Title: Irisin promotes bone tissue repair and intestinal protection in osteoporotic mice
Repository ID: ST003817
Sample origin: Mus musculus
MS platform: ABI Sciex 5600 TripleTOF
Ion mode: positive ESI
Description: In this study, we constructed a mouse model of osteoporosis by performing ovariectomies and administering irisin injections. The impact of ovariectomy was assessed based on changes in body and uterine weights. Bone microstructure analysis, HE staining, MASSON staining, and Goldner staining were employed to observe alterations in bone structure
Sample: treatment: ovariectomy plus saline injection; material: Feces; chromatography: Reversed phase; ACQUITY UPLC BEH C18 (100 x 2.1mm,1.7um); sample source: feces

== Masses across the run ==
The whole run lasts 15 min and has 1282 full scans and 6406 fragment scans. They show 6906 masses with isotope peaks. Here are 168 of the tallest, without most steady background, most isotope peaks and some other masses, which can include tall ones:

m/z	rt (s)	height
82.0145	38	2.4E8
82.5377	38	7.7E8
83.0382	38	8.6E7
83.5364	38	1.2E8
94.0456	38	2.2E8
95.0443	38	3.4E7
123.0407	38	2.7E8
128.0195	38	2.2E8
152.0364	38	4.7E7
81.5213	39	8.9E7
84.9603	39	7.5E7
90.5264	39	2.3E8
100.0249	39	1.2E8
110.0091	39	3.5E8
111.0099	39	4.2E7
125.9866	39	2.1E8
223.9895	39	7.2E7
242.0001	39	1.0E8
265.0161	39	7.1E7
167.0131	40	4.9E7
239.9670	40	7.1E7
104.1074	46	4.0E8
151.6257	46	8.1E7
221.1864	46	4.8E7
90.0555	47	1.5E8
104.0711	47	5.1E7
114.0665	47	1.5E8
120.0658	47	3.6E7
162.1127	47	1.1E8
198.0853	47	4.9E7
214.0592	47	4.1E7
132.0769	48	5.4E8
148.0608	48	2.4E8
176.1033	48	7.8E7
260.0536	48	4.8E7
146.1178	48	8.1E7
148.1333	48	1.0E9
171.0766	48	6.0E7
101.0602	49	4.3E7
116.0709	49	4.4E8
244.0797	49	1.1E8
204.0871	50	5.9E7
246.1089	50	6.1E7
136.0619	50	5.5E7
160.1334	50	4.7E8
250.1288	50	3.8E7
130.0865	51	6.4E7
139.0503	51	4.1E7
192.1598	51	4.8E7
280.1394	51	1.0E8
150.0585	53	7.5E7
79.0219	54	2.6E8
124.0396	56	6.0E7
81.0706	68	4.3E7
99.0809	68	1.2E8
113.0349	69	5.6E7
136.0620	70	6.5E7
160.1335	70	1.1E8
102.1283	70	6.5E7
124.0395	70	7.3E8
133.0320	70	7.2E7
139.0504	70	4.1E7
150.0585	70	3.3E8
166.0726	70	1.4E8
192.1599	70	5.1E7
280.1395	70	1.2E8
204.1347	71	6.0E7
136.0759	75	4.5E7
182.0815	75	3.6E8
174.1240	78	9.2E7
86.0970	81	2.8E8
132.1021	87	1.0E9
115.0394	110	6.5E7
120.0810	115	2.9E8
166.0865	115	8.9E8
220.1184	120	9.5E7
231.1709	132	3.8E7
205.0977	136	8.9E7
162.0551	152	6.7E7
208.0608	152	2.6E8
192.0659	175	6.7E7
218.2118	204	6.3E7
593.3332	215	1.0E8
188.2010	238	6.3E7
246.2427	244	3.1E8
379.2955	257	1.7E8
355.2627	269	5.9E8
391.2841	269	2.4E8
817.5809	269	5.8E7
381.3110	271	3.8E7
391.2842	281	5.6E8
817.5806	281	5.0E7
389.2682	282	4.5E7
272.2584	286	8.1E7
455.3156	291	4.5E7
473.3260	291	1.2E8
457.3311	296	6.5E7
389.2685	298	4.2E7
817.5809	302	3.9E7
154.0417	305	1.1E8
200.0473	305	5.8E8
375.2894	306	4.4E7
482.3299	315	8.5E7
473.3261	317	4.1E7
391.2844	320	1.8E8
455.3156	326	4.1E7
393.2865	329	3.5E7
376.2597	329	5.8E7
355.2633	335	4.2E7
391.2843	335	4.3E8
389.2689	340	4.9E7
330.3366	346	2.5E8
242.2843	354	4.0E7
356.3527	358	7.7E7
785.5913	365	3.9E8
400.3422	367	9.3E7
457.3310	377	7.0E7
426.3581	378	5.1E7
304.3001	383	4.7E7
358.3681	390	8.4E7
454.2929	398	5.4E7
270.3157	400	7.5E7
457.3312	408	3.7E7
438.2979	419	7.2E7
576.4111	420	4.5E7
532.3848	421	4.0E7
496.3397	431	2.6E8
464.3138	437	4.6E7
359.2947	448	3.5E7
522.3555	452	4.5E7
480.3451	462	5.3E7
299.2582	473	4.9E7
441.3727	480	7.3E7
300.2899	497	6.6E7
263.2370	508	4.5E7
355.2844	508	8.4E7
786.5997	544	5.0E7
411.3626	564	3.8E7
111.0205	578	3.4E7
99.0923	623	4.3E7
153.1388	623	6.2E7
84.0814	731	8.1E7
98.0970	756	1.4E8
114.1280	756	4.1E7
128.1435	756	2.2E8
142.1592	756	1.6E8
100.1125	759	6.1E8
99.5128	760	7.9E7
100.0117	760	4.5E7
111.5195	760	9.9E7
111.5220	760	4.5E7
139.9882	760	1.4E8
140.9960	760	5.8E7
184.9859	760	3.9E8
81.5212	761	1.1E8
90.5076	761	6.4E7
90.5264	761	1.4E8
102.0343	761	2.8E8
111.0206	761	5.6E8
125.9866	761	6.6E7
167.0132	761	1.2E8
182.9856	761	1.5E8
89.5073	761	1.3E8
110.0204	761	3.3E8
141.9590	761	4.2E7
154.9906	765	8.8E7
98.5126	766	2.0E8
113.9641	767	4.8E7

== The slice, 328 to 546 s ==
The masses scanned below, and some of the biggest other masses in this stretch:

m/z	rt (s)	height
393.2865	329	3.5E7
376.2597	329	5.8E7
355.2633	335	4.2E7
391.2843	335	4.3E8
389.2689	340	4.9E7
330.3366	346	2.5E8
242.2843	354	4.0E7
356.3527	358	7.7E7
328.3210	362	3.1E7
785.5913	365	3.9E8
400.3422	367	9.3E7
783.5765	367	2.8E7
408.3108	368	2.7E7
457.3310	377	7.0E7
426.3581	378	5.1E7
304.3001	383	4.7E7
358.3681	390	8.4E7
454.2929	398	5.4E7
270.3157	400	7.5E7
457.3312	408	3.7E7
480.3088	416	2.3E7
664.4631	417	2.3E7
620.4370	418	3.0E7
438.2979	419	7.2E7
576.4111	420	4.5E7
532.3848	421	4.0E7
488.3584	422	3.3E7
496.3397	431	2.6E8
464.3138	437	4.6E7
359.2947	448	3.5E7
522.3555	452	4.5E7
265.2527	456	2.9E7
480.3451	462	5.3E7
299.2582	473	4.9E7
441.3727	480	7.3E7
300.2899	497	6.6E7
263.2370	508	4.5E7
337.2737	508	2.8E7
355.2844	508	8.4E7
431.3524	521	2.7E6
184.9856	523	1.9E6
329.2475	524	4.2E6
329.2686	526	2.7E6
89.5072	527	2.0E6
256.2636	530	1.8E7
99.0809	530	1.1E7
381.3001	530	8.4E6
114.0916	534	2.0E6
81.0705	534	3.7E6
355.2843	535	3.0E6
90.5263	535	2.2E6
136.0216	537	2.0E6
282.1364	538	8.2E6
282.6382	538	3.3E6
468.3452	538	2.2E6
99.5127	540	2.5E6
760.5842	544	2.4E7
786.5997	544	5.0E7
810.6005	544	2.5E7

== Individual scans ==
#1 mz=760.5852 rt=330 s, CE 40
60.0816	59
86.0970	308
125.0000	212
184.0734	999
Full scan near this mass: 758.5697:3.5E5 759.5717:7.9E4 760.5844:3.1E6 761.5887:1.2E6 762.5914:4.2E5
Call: phosphatidylcholine; PC 34:1; C42H82NO8P; [M+H]+. Sum composition; the individual chains are not resolved.
Peak assignments:
  60.0816 C3H10N+
  86.0970 C5H12N+
  125.0000 C2H6O4P+
  184.0734 C5H15NO4P+

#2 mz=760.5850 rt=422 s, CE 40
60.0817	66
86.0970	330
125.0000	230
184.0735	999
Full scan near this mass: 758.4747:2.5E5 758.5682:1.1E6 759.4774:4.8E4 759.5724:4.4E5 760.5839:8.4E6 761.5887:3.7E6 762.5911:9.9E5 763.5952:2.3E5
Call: Lipid: PC 34:1 (C42H82NO8P, [M+H]+). Only the total of carbons and double bonds is known.
Peak assignments:
  60.0817 C3H10N+
  86.0970 C5H12N+
  125.0000 C2H6O4P+
  184.0735 C5H15NO4P+

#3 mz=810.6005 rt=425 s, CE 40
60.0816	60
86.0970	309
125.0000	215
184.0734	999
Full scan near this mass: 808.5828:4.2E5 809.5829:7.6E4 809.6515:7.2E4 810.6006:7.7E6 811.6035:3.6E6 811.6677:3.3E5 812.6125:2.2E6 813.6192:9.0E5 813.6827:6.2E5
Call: [M+H]+ of PC 38:4, C46H84NO8P (rule-based lipid annotation).
Peak assignments:
  60.0816 C3H10N+
  86.0970 C5H12N+
  125.0000 C2H6O4P+
  184.0734 C5H15NO4P+

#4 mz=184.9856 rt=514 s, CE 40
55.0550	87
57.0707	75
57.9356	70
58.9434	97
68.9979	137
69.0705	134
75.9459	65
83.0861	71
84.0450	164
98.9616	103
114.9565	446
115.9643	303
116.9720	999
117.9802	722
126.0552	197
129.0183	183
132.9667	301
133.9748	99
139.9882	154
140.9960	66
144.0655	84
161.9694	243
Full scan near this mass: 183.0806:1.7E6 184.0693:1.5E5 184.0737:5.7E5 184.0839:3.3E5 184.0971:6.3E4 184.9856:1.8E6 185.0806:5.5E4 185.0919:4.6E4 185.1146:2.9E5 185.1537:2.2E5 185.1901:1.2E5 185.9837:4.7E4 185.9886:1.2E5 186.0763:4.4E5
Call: Likely inorganic or metal-containing ion. Estimated probability 0.80.

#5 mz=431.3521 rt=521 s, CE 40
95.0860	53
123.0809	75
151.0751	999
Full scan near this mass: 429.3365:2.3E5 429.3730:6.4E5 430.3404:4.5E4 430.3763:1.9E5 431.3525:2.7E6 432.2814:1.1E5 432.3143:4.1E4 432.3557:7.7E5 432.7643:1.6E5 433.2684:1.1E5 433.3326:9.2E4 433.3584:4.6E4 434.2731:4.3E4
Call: Ion formula probably C28H47O3+. This spectrum alone may not be enough to confirm it. Estimated probability 0.64.
Peak assignments:
  95.0860 C7H11+
  123.0809 C8H11O+
  151.0751 C9H11O2+

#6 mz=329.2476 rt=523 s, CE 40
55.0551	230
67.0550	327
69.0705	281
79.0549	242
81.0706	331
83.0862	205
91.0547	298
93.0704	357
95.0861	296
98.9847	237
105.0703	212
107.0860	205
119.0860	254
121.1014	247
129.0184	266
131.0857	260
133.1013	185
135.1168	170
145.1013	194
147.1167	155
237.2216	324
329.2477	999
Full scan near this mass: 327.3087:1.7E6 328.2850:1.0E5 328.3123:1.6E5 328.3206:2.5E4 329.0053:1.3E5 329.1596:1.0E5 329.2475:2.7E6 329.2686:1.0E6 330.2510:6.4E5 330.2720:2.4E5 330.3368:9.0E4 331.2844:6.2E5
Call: Composition C22H33O2+; not identified further. Estimated probability 1.00. Class: Fatty Acyls.
Peak assignments:
  55.0551 C4H7+
  67.0550 C5H7+
  69.0705 C5H9+
  79.0549 C6H7+
  81.0706 C6H9+
  83.0862 C6H11+
  91.0547 C7H7+
  93.0704 C7H9+
  95.0861 C7H11+
  105.0703 C8H9+
  107.0860 C8H11+
  119.0860 C9H11+
  121.1014 C9H13+
  131.0857 C10H11+
  133.1013 C10H13+
  135.1168 C10H15+
  145.1013 C11H13+
  147.1167 C11H15+
  237.2216 C16H29O+
  329.2477 C22H33O2+ precursor

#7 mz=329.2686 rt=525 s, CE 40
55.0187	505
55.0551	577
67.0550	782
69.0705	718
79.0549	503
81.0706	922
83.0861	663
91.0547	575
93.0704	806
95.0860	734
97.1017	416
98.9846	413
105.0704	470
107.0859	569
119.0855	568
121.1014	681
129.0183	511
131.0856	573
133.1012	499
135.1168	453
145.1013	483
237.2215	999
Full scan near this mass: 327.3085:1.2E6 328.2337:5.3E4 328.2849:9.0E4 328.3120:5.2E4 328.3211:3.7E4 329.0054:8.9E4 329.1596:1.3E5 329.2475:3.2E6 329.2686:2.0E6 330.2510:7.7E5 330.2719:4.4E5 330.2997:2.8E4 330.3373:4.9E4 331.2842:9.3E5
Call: Composition C19H37O4+; not identified further. Estimated probability 0.97.
Peak assignments:
  55.0187 C3H3O+
  55.0551 C4H7+
  67.0550 C5H7+
  69.0705 C5H9+
  79.0549 C6H7+
  81.0706 C6H9+
  83.0861 C6H11+
  91.0547 C7H7+
  93.0704 C7H9+
  95.0860 C7H11+
  97.1017 C7H13+
  105.0704 C8H9+
  107.0859 C8H11+
  119.0855 C9H11+
  121.1014 C9H13+
  131.0856 C10H11+
  133.1012 C10H13+
  135.1168 C10H15+
  145.1013 C11H13+
  237.2215 C16H29O+

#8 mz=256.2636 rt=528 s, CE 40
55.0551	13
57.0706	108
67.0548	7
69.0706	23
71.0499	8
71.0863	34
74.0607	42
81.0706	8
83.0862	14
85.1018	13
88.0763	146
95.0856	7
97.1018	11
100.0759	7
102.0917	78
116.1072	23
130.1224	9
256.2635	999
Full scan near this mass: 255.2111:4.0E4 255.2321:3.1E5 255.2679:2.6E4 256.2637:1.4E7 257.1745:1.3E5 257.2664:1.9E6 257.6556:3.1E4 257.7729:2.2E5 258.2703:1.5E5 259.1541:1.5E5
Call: [M+H]+, C16H33NO, CCCCCCCCCCCCCCCC(N)=O, Palmitamide [level 2] Branching and double-bond position are not determined by this spectrum. (Fatty Acyls).
Peak assignments:
  55.0551 C4H7+
  57.0706 C4H9+
  67.0548 C5H7+
  69.0706 C5H9+
  71.0499 C4H7O+
  71.0863 C5H11+
  74.0607 C3H8NO+
  81.0706 C6H9+
  83.0862 C6H11+
  85.1018 C6H13+
  88.0763 C4H10NO+
  95.0856 C7H11+
  97.1018 C7H13+
  100.0759 C5H10NO+
  102.0917 C5H12NO+
  116.1072 C6H14NO+
  130.1224 C7H16NO+
  256.2635 C16H34NO+ precursor

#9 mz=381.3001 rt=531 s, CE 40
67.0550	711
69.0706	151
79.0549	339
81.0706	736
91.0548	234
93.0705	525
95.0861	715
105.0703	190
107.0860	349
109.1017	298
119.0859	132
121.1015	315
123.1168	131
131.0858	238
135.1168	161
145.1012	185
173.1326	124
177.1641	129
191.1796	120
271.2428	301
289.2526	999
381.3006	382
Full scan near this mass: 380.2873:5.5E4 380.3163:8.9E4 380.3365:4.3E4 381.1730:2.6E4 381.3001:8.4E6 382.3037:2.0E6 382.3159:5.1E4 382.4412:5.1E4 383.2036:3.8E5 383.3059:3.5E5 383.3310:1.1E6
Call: Likely formula C23H40O4 ([M+H]+, ion C23H41O4+). Estimated probability 0.97. Class: Glycerolipids.
Peak assignments:
  67.0550 C5H7+
  69.0706 C5H9+
  79.0549 C6H7+
  81.0706 C6H9+
  91.0548 C7H7+
  93.0705 C7H9+
  95.0861 C7H11+
  105.0703 C8H9+
  107.0860 C8H11+
  109.1017 C8H13+
  119.0859 C9H11+
  121.1015 C9H13+
  123.1168 C9H15+
  131.0858 C10H11+
  135.1168 C10H15+
  145.1012 C11H13+
  173.1326 C13H17+
  177.1641 C13H21+
  191.1796 C14H23+
  271.2428 C20H31+
  289.2526 C20H33O+
  381.3006 C23H41O4+ precursor

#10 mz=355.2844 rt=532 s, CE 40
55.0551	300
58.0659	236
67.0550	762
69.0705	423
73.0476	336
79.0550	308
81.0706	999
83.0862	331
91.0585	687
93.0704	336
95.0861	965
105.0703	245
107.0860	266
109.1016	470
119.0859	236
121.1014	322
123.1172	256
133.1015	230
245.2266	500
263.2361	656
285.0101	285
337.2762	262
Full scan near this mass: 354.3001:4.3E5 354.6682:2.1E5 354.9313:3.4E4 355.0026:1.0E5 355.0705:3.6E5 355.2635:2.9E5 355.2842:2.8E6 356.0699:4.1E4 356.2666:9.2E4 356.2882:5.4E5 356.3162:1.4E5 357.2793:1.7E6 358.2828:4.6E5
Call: Likely formula C21H38O4 ([M+H]+, ion C21H39O4+). Estimated probability 0.94.
Peak assignments:
  55.0551 C4H7+
  67.0550 C5H7+
  69.0705 C5H9+
  79.0550 C6H7+
  81.0706 C6H9+
  83.0862 C6H11+
  93.0704 C7H9+
  95.0861 C7H11+
  105.0703 C8H9+
  107.0860 C8H11+
  109.1016 C8H13+
  119.0859 C9H11+
  121.1014 C9H13+
  123.1172 C9H15+
  133.1015 C10H13+
  245.2266 C18H29+
  337.2762 C21H37O3+

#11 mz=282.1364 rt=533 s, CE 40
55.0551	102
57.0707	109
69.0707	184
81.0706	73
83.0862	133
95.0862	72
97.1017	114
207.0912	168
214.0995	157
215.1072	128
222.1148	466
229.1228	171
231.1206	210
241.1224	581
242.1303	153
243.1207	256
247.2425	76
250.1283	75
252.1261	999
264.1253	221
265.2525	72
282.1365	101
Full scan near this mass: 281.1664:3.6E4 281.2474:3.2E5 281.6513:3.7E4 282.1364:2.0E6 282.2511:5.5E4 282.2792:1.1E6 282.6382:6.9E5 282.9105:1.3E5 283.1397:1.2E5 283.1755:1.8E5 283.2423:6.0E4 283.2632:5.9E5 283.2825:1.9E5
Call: Likely multiply charged ion. Another ion of the same compound would help confirm this. Estimated probability 0.90. The spectrum may be mixed.

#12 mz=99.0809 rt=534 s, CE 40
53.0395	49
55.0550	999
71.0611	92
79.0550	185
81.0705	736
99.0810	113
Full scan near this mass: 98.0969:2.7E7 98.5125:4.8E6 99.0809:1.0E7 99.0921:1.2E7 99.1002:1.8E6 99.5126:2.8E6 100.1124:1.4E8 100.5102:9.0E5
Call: Likely formula C6H10O ([M+H]+, ion C6H11O+). Estimated probability 0.73. The spectrum may be mixed.
Peak assignments:
  53.0395 C4H5+
  55.0550 C4H7+
  81.0705 C6H9+
  99.0810 C6H11O+ precursor
Ranked candidates for C6H10O [M+H]+:
  Mesityl oxide, CC(=O)C=C(C)C: 41%
  2-Methyl-2-pentenal, CCC=C(C)C=O: 5%
  4-Methyl-2-pentenal, CC(C)C=CC=O: 3%
  not listed: 51%

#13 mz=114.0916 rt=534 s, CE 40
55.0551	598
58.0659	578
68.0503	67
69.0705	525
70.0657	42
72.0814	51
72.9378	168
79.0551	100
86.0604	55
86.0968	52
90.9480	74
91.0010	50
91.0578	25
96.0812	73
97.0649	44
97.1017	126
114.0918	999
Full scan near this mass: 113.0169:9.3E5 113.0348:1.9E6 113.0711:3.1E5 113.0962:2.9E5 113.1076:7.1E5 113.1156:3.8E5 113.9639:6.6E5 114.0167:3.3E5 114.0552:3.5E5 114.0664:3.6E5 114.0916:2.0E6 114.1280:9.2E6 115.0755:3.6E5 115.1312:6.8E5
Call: Likely Caprolactam, OC1=NCCCCC1 (C6H11NO, [M+H]+). Estimated probability 0.76. The spectrum may be mixed.
Peak assignments:
  55.0551 C4H7+
  58.0659 C3H8N+
  68.0503 C4H6N+
  69.0705 C5H9+
  70.0657 C4H8N+
  72.0814 C4H10N+
  79.0551 C6H7+
  86.0604 C4H8NO+
  86.0968 C5H12N+
  96.0812 C6H10N+
  97.0649 C6H9O+
  114.0918 C6H12NO+ precursor
Ranked candidates for C6H11NO [M+H]+:
  Caprolactam, OC1=NCCCCC1: 76%
  not listed: 24%

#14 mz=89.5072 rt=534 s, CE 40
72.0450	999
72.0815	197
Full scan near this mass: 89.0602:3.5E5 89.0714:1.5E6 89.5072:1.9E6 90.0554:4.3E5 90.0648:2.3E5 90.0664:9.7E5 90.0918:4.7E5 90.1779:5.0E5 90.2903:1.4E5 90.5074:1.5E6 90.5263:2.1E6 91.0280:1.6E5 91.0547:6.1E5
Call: Unassigned. The spectrum may be mixed.

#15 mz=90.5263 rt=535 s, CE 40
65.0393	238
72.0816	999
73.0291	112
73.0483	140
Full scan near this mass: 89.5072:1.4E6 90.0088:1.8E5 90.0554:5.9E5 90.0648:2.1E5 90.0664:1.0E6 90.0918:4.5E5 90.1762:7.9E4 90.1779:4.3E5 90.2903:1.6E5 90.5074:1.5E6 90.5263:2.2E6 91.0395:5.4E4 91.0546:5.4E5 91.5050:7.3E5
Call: Unassigned. The spectrum may be mixed.

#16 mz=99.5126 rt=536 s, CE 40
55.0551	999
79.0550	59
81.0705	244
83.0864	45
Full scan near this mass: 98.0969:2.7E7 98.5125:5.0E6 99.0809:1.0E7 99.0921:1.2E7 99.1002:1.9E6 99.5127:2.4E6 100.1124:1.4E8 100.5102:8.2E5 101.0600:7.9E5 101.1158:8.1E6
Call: Unknown. The spectrum may be mixed.

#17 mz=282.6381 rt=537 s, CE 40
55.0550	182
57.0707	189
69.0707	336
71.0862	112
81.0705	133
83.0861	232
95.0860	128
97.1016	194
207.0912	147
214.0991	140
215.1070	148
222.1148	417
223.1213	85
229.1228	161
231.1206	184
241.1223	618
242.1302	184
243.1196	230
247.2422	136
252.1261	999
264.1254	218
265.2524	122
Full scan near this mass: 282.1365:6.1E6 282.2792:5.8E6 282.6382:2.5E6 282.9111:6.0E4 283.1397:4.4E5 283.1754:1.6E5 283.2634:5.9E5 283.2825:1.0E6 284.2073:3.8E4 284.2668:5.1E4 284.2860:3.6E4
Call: By mass alone: 81.0705 C6H9+, 71.0862 C5H11+, 69.0707 C5H9+, 57.0707 C4H9+, 55.0550 C4H7+. The spectrum may be mixed.

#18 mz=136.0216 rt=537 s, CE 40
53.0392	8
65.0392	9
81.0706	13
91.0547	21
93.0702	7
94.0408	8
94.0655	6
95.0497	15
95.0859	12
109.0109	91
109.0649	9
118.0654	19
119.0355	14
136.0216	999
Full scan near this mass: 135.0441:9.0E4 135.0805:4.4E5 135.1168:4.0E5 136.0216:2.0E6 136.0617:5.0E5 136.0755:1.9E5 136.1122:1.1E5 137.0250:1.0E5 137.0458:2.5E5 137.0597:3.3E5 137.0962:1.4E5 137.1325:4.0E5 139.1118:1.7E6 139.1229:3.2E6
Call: Composition C7H6NS+; not identified further.

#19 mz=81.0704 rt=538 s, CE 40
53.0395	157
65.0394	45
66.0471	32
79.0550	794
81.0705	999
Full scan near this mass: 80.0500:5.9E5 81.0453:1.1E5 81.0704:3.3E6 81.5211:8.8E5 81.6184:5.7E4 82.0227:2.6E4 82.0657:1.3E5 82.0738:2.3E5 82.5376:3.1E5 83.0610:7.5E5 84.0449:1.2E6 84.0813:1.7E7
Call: Composition C6H9+; not identified further.

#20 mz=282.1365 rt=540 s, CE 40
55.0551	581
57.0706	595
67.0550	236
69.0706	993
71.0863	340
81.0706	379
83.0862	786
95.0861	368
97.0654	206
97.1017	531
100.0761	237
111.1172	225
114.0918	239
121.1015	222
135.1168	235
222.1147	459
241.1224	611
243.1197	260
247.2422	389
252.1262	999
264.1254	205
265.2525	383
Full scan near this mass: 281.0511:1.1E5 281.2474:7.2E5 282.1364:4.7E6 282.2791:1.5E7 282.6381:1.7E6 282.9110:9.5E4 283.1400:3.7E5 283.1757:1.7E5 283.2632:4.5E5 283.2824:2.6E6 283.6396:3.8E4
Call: Likely multiply charged ion. Another ion of the same compound would help confirm this. Estimated probability 0.90. The spectrum may be mixed.

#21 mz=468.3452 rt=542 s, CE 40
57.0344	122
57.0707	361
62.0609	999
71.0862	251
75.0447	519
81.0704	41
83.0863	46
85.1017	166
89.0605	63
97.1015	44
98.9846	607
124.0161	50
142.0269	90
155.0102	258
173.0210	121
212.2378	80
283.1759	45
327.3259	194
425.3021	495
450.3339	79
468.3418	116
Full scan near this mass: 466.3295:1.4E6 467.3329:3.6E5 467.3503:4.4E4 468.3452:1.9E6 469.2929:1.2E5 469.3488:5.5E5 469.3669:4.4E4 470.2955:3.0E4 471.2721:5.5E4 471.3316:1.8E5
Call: Tentatively the lipid LPE O-18:0 (C23H50NO6P, [M+H]+). Estimated probability 0.70.
Peak assignments:
  57.0344 C3H5O+
  57.0707 C4H9+
  62.0609 C2H8NO+
  71.0862 C5H11+
  75.0447 C3H7O2+
  81.0704 C6H9+
  83.0863 C6H11+
  85.1017 C6H13+
  97.1015 C7H13+
  98.9846 H4O4P+
  124.0161 C2H7NO3P+
  142.0269 C2H9NO4P+
  155.0102 C3H8O5P+
  173.0210 C3H10O6P+
  212.2378 C14H30N+
  327.3259 C21H43O2+
  468.3418 C23H51NO6P+ precursor

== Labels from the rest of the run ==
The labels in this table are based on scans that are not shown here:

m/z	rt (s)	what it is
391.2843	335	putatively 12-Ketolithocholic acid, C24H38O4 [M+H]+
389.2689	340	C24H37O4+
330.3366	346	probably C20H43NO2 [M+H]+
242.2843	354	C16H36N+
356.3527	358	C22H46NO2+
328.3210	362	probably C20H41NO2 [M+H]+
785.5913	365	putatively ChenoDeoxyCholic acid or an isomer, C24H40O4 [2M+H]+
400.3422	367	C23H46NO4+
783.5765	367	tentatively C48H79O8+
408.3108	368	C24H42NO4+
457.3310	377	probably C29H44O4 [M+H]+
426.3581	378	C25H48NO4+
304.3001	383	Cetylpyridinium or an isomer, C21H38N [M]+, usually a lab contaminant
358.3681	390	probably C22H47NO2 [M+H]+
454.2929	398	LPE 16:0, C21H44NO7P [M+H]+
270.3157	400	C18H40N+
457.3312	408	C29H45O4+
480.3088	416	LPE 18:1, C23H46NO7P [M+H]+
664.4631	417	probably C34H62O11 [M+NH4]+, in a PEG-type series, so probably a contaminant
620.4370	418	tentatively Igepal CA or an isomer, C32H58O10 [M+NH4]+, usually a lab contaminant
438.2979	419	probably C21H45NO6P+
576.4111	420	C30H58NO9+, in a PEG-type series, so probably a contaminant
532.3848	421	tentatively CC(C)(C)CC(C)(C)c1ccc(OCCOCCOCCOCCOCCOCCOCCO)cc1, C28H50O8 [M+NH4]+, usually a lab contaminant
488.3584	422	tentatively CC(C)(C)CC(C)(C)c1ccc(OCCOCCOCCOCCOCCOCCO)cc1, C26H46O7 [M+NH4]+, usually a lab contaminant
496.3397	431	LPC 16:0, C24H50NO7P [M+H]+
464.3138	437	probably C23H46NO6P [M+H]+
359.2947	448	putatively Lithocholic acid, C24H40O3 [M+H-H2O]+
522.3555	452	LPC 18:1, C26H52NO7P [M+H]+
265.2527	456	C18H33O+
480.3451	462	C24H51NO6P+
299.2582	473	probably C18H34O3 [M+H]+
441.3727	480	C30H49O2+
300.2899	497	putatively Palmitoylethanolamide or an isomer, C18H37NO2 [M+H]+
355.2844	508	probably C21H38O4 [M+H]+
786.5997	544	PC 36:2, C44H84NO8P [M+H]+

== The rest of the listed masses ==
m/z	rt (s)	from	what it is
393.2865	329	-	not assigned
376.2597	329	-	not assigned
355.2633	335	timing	probably [M+H-2H2O]+ of the molecule that gives 391.2843 (putatively 12-Ketolithocholic acid)
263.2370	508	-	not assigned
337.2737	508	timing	probably [M+H-H2O]+ of the molecule that gives 355.2844 (C21H38O4)
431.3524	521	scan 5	tentatively C28H47O3+
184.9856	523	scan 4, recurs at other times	probably an inorganic or metal-containing ion (perhaps background, or a peak's tail)
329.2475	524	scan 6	C22H33O2+
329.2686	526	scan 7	C19H37O4+
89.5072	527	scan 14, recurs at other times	not assigned (perhaps background, or a peak's tail)
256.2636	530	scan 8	putatively Palmitamide or an isomer, C16H33NO [M+H]+, usually a lab contaminant
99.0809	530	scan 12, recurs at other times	probably C6H10O [M+H]+ (the spectrum may be mixed) (perhaps background, or a peak's tail)
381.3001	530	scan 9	probably C23H40O4 [M+H]+
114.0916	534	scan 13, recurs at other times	likely Caprolactam, C6H11NO [M+H]+ (the spectrum may be mixed), usually a lab contaminant (perhaps background, or a peak's tail)
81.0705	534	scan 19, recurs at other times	probably C6H9+ (perhaps background, or a peak's tail)
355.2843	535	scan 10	probably C21H38O4 [M+H]+
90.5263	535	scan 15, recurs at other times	not assigned (perhaps background, or a peak's tail)
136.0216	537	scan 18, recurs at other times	probably C7H6NS+ (perhaps background, or a peak's tail)
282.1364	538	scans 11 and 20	probably a multiply charged ion
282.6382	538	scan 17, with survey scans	probably an isotope peak of 282.1364
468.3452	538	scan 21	tentatively LPE O-18:0, C23H50NO6P [M+H]+
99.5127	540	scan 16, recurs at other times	not assigned (perhaps background, or a peak's tail)
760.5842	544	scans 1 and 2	PC 34:1, C42H82NO8P [M+H]+
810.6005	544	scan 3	PC 38:4, C46H84NO8P [M+H]+

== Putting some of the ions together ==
- At 335 s, 2 masses probably come from one molecule, putatively 12-Ketolithocholic acid (C24H38O4): 391.2843 [M+H]+ and 355.2633 [M+H-2H2O]+.
- At 508 s, 2 masses probably come from one molecule, C21H38O4: 355.2844 [M+H]+ and 337.2737 [M+H-H2O]+.